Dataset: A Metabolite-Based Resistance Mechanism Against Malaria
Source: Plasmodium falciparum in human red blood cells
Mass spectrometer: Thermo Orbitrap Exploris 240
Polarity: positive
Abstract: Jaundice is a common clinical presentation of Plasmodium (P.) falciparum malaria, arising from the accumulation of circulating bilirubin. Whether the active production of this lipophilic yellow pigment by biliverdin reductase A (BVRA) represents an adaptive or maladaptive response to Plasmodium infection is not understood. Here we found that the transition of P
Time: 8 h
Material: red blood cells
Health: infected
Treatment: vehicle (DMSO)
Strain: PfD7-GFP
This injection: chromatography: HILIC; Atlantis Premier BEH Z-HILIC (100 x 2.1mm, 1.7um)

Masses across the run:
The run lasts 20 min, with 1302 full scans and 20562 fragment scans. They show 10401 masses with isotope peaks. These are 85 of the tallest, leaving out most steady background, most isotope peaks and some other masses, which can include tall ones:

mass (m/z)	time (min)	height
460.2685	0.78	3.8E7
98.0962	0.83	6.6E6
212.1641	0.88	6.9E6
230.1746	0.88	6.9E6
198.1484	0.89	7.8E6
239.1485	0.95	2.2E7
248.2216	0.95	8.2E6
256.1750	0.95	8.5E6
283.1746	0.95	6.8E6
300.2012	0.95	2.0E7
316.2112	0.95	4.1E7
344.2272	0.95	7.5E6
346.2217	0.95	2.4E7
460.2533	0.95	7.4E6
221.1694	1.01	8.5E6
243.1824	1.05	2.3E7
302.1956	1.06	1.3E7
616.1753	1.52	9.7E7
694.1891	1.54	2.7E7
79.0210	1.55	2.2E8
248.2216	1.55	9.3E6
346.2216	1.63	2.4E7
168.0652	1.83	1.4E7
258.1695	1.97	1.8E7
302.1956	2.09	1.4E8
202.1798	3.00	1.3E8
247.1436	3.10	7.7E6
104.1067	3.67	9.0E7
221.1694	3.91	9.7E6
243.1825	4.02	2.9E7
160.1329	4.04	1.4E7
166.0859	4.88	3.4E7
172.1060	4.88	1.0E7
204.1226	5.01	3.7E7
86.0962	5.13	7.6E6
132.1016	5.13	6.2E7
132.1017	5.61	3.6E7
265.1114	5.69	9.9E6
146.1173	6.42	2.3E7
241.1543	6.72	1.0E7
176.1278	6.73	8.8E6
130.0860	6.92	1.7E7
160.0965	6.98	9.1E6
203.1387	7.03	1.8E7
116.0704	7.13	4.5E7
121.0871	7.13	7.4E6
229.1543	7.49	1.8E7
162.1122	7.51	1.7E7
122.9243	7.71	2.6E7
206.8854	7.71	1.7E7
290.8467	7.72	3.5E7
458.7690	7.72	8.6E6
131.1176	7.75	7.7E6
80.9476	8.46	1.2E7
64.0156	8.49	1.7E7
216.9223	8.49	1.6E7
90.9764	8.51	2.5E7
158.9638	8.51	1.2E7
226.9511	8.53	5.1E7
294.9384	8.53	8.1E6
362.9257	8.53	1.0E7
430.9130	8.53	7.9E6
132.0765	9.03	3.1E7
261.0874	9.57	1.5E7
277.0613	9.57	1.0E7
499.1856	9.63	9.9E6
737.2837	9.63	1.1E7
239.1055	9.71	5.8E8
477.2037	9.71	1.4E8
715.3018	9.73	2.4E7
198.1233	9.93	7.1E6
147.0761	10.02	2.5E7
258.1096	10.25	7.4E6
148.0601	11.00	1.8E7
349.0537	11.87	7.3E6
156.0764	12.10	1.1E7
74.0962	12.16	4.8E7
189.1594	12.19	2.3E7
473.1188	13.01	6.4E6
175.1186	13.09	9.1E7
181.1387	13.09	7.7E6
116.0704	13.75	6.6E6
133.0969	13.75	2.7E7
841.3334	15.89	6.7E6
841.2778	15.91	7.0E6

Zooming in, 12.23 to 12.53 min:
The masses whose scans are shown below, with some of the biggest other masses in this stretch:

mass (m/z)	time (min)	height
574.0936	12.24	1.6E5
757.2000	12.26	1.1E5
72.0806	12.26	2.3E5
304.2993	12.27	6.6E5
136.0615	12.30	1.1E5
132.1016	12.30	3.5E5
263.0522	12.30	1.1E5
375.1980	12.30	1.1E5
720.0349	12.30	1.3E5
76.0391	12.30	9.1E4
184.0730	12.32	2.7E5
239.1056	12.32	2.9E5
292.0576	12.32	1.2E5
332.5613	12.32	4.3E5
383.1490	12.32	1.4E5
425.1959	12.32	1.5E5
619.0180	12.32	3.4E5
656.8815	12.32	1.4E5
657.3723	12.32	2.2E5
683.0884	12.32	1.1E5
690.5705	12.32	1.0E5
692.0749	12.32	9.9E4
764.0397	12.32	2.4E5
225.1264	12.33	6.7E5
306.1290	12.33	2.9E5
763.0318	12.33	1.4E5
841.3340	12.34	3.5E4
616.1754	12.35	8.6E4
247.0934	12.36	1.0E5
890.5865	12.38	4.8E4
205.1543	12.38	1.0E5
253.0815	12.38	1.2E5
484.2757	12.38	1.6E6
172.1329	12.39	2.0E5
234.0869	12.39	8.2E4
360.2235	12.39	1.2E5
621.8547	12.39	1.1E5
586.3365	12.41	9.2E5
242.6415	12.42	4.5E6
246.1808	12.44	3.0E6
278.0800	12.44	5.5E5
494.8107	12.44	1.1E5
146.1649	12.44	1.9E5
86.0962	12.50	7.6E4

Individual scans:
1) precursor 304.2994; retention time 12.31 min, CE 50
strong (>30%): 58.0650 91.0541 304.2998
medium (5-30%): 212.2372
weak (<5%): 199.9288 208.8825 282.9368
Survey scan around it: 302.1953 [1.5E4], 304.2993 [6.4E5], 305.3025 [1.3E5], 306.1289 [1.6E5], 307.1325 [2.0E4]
Ion formula C21H38N+; adduct and structure open. Class: Benzene and substituted derivatives.
Peaks: m/z 58.0650 C3H8N+; m/z 91.0541 C7H7+; m/z 212.2372 C14H30N+; m/z 304.2998 C21H38N+ precursor

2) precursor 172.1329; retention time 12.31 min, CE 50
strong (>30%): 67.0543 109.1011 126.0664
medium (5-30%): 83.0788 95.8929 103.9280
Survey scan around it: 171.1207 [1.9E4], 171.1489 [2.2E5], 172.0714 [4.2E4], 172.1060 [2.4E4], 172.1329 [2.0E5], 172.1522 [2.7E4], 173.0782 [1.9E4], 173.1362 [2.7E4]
Ion formula C9H18NO2+; adduct and structure open.
Peaks: m/z 67.0543 C5H7+; m/z 109.1011 C8H13+

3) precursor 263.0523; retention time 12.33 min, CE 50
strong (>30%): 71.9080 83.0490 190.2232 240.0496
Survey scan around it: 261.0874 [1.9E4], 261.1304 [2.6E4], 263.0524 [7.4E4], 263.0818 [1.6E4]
Best ion formula, uncertain: C6H16O9P+. This scan alone may not settle the call. Some main peaks are unassigned, so the spectrum may be mixed.

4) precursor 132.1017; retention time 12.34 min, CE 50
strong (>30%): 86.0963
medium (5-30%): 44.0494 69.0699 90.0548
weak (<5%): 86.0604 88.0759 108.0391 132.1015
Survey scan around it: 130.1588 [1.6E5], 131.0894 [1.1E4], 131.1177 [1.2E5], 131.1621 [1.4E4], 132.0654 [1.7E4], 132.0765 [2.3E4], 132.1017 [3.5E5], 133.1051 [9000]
[M+H]+ of C6H13NO2; probably Leucine, CC(C)CC(N)C(=O)O or a near isomer. Class: Carboxylic acids and derivatives.
Peaks: m/z 44.0494 C2H6N+; m/z 69.0699 C5H9+; m/z 86.0963 C5H12N+; m/z 88.0759 C4H10NO+; m/z 90.0548 C3H8NO2+; m/z 132.1015 C6H14NO2+ precursor

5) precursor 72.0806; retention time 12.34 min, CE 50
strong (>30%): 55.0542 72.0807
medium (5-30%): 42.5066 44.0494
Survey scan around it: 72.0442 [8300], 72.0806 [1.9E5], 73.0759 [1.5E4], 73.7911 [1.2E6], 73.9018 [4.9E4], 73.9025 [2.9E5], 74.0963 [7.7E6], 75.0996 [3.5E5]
Ion C4H10N+, likely [M+H]+ of C4H9N; structure open.
Ranked candidates: Pyrrolidine, C1CCNC1 as [M+H]+: 0.22; 1-aminobutan-2-ol, CCC(O)CN as [M+H-H2O]+: 0.03; not listed: 0.75
Peaks: m/z 44.0494 C2H6N+; m/z 55.0542 C4H7+; m/z 72.0807 C4H10N+ precursor

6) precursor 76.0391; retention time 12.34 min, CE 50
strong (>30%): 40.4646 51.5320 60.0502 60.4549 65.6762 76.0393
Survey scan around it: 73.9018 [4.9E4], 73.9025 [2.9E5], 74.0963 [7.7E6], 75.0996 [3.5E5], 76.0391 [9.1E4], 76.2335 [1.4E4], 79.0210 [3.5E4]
Ion formula C2H6NO2+; adduct and structure open. May be an in-source fragment. Some main peaks are unassigned, so the spectrum may be mixed.

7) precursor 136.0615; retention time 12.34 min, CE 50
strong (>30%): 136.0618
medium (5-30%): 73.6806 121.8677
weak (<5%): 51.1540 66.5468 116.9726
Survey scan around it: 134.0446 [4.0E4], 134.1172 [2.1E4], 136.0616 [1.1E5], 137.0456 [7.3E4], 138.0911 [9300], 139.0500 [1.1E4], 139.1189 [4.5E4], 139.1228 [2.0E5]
Ion formula C5H6N5+; adduct and structure open. This scan alone may not settle the call.

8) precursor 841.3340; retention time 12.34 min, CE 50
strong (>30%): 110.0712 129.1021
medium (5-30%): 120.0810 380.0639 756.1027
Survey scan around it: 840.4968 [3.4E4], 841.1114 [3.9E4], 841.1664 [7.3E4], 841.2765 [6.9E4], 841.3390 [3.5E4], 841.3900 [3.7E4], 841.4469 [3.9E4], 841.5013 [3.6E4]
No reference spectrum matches. No confident formula. By mass alone: 129.1021 C6H13N2O+, 120.0810 C8H10N+, 110.0712 C5H8N3+. The spectrum may be mixed.

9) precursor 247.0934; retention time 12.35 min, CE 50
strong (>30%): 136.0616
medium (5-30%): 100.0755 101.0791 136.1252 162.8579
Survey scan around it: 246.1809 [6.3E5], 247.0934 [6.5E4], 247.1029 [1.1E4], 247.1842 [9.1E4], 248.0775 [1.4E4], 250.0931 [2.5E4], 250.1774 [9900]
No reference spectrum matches. Tentative formulas, best first: C10H11N6O2+, score 0.51. By mass alone: 136.0616 C5H6N5+, 100.0755 C5H10NO+. The spectrum may be mixed.

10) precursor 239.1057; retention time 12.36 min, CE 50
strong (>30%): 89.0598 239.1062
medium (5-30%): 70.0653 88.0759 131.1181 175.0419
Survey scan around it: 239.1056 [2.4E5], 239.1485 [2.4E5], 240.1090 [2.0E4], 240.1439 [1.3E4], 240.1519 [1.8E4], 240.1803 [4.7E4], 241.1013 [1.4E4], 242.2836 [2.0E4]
[M+H]+ of C8H18N2O4S, probably 4-(2-Hydroxyethyl)-1-piperazineethanesulfonic acid, O=S(=O)(O)CCN1CCN(CCO)CC1. The spectrum may be mixed.
Ranked candidates for C8H18N2O4S [M+H]+: 4-(2-Hydroxyethyl)-1-piperazineethanesulfonic acid, O=S(=O)(O)CCN1CCN(CCO)CC1: 0.90; not listed: 0.10
Peaks: m/z 70.0653 C4H8N+; m/z 88.0759 C4H10NO+; m/z 89.0598 C4H9O2+; m/z 131.1181 C6H15N2O+ (*N1CCN(CCO)CC1); m/z 175.0419 C7H11O3S+; m/z 239.1062 C8H19N2O4S+ precursor

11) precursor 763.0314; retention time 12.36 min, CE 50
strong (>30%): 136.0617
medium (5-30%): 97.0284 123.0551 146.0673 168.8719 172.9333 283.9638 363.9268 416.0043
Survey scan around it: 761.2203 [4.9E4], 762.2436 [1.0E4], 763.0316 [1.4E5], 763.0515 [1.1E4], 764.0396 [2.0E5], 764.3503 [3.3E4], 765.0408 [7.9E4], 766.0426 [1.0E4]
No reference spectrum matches. No confident formula. By mass alone: 136.0617 C5H6N5+, 123.0551 C6H7N2O+, 97.0284 C5H5O2+.

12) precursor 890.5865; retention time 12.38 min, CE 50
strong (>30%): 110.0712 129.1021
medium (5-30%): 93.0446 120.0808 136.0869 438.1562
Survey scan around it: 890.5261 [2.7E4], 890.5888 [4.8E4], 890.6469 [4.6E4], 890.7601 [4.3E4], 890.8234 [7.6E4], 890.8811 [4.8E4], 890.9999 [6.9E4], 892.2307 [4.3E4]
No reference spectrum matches. No confident formula. By mass alone: 136.0869 C7H10N3+, 129.1021 C6H13N2O+, 120.0808 C8H10N+, 110.0712 C5H8N3+, 93.0446 C5H5N2+. The spectrum may be mixed.

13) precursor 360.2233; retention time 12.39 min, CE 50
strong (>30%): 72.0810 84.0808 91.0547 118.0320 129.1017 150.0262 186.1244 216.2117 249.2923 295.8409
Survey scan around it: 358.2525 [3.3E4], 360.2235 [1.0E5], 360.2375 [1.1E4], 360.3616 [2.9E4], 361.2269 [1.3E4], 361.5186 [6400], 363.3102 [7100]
Best ion formula, uncertain: C15H30N5O5+.
Peaks: m/z 72.0810 C4H10N+; m/z 84.0808 C5H10N+; m/z 91.0547 C7H7+; m/z 129.1017 C6H13N2O+; m/z 186.1244 C8H16N3O2+

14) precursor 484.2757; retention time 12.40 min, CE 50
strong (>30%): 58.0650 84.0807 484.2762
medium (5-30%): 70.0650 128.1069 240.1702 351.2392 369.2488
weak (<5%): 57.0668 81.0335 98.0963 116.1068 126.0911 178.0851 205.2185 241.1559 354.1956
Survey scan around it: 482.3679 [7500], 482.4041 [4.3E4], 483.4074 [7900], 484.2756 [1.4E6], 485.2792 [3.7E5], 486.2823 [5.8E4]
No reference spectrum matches. No confident formula. By mass alone: 128.1069 C7H14NO+, 116.1068 C6H14NO+, 84.0807 C5H10N+, 70.0650 C4H8N+, 58.0650 C3H8N+.

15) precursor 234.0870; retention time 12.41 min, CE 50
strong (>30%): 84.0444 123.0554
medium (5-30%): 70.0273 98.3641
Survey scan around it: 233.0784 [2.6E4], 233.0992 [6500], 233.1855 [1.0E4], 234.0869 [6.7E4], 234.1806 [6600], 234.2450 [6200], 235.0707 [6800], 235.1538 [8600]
Ion C11H12N3O3+, likely [M+H]+ of C11H11N3O3; structure open.
Ranked candidates for C11H11N3O3 [M+H]+: 2-[(2,6-dioxopiperidin-3-yl)amino]pyridine-4-carbaldehyde, O=Cc1ccnc(NC2CCC(=O)NC2=O)c1: 0.09; N-(2,6-dioxopiperidin-3-yl)pyridine-2-carboxamide, O=C1CCC(NC(=O)c2ccccn2)C(=O)N1: 0.03; not listed: 0.88
Peaks: m/z 84.0444 C4H6NO+; m/z 123.0554 C6H7N2O+

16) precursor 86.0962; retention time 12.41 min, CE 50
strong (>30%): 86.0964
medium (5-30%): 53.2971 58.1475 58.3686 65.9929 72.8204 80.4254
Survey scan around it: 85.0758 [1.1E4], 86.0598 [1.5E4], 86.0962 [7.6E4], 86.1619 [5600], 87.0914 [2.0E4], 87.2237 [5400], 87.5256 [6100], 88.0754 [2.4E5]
Best ion formula, uncertain: C5H12N+. This scan alone may not settle the call. Some main peaks are unassigned, so the spectrum may be mixed.

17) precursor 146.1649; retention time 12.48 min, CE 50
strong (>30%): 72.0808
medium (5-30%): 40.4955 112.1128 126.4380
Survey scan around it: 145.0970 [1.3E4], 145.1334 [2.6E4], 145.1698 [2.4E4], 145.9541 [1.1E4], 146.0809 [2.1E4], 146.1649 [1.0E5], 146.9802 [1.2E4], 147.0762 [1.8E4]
[M+H]+ of C7H19N3; probably spermidine, NCCCCNCCCN or a near isomer. Class: Organonitrogen compounds.
Ranked candidates for C7H19N3 [M+H]+: spermidine, NCCCCNCCCN: 0.47; not listed: 0.53
Peaks: m/z 72.0808 C4H10N+

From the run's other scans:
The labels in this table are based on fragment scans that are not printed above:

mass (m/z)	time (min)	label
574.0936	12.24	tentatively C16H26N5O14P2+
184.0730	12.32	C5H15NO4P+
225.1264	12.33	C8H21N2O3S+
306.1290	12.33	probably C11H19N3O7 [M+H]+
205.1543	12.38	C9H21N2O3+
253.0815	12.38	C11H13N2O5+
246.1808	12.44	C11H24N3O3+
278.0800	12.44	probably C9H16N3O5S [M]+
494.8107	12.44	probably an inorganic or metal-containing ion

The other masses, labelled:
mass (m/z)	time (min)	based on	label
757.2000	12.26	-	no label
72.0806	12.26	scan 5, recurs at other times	probably C4H9N [M+H]+ (perhaps background, or a peak's tail)
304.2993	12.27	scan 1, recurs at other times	C21H38N+ (perhaps background, or a peak's tail)
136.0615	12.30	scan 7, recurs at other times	probably C5H6N5+ (perhaps background, or a peak's tail)
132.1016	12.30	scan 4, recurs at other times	likely Leucine or an isomer, C6H13NO2 [M+H]+ (perhaps background, or a peak's tail)
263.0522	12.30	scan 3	tentatively C6H16O9P+ (the spectrum may be mixed)
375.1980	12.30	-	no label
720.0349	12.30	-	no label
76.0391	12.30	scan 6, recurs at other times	probably C2H6NO2+ (the spectrum may be mixed) (perhaps background, or a peak's tail)
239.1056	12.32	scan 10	likely 4-(2-Hydroxyethyl)-1-piperazineethanesulfonic acid, C8H18N2O4S [M+H]+ (the spectrum may be mixed), usually a lab contaminant
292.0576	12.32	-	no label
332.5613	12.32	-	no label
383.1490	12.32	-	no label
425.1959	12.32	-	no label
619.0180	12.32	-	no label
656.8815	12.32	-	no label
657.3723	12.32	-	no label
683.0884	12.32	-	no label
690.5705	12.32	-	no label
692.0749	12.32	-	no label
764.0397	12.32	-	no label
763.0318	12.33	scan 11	no label
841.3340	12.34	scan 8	no label
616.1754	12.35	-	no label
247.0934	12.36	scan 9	no label
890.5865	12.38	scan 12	no label
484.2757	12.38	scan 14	no label
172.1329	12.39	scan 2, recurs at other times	C9H18NO2+ (perhaps background, or a peak's tail)
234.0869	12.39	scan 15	probably C11H11N3O3 [M+H]+
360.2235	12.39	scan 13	tentatively C15H30N5O5+
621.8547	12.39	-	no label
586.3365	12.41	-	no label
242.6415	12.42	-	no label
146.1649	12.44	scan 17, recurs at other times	likely spermidine or an isomer, C7H19N3 [M+H]+ (perhaps background, or a peak's tail)
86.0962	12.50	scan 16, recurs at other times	tentatively C5H12N+ (the spectrum may be mixed) (perhaps background, or a peak's tail)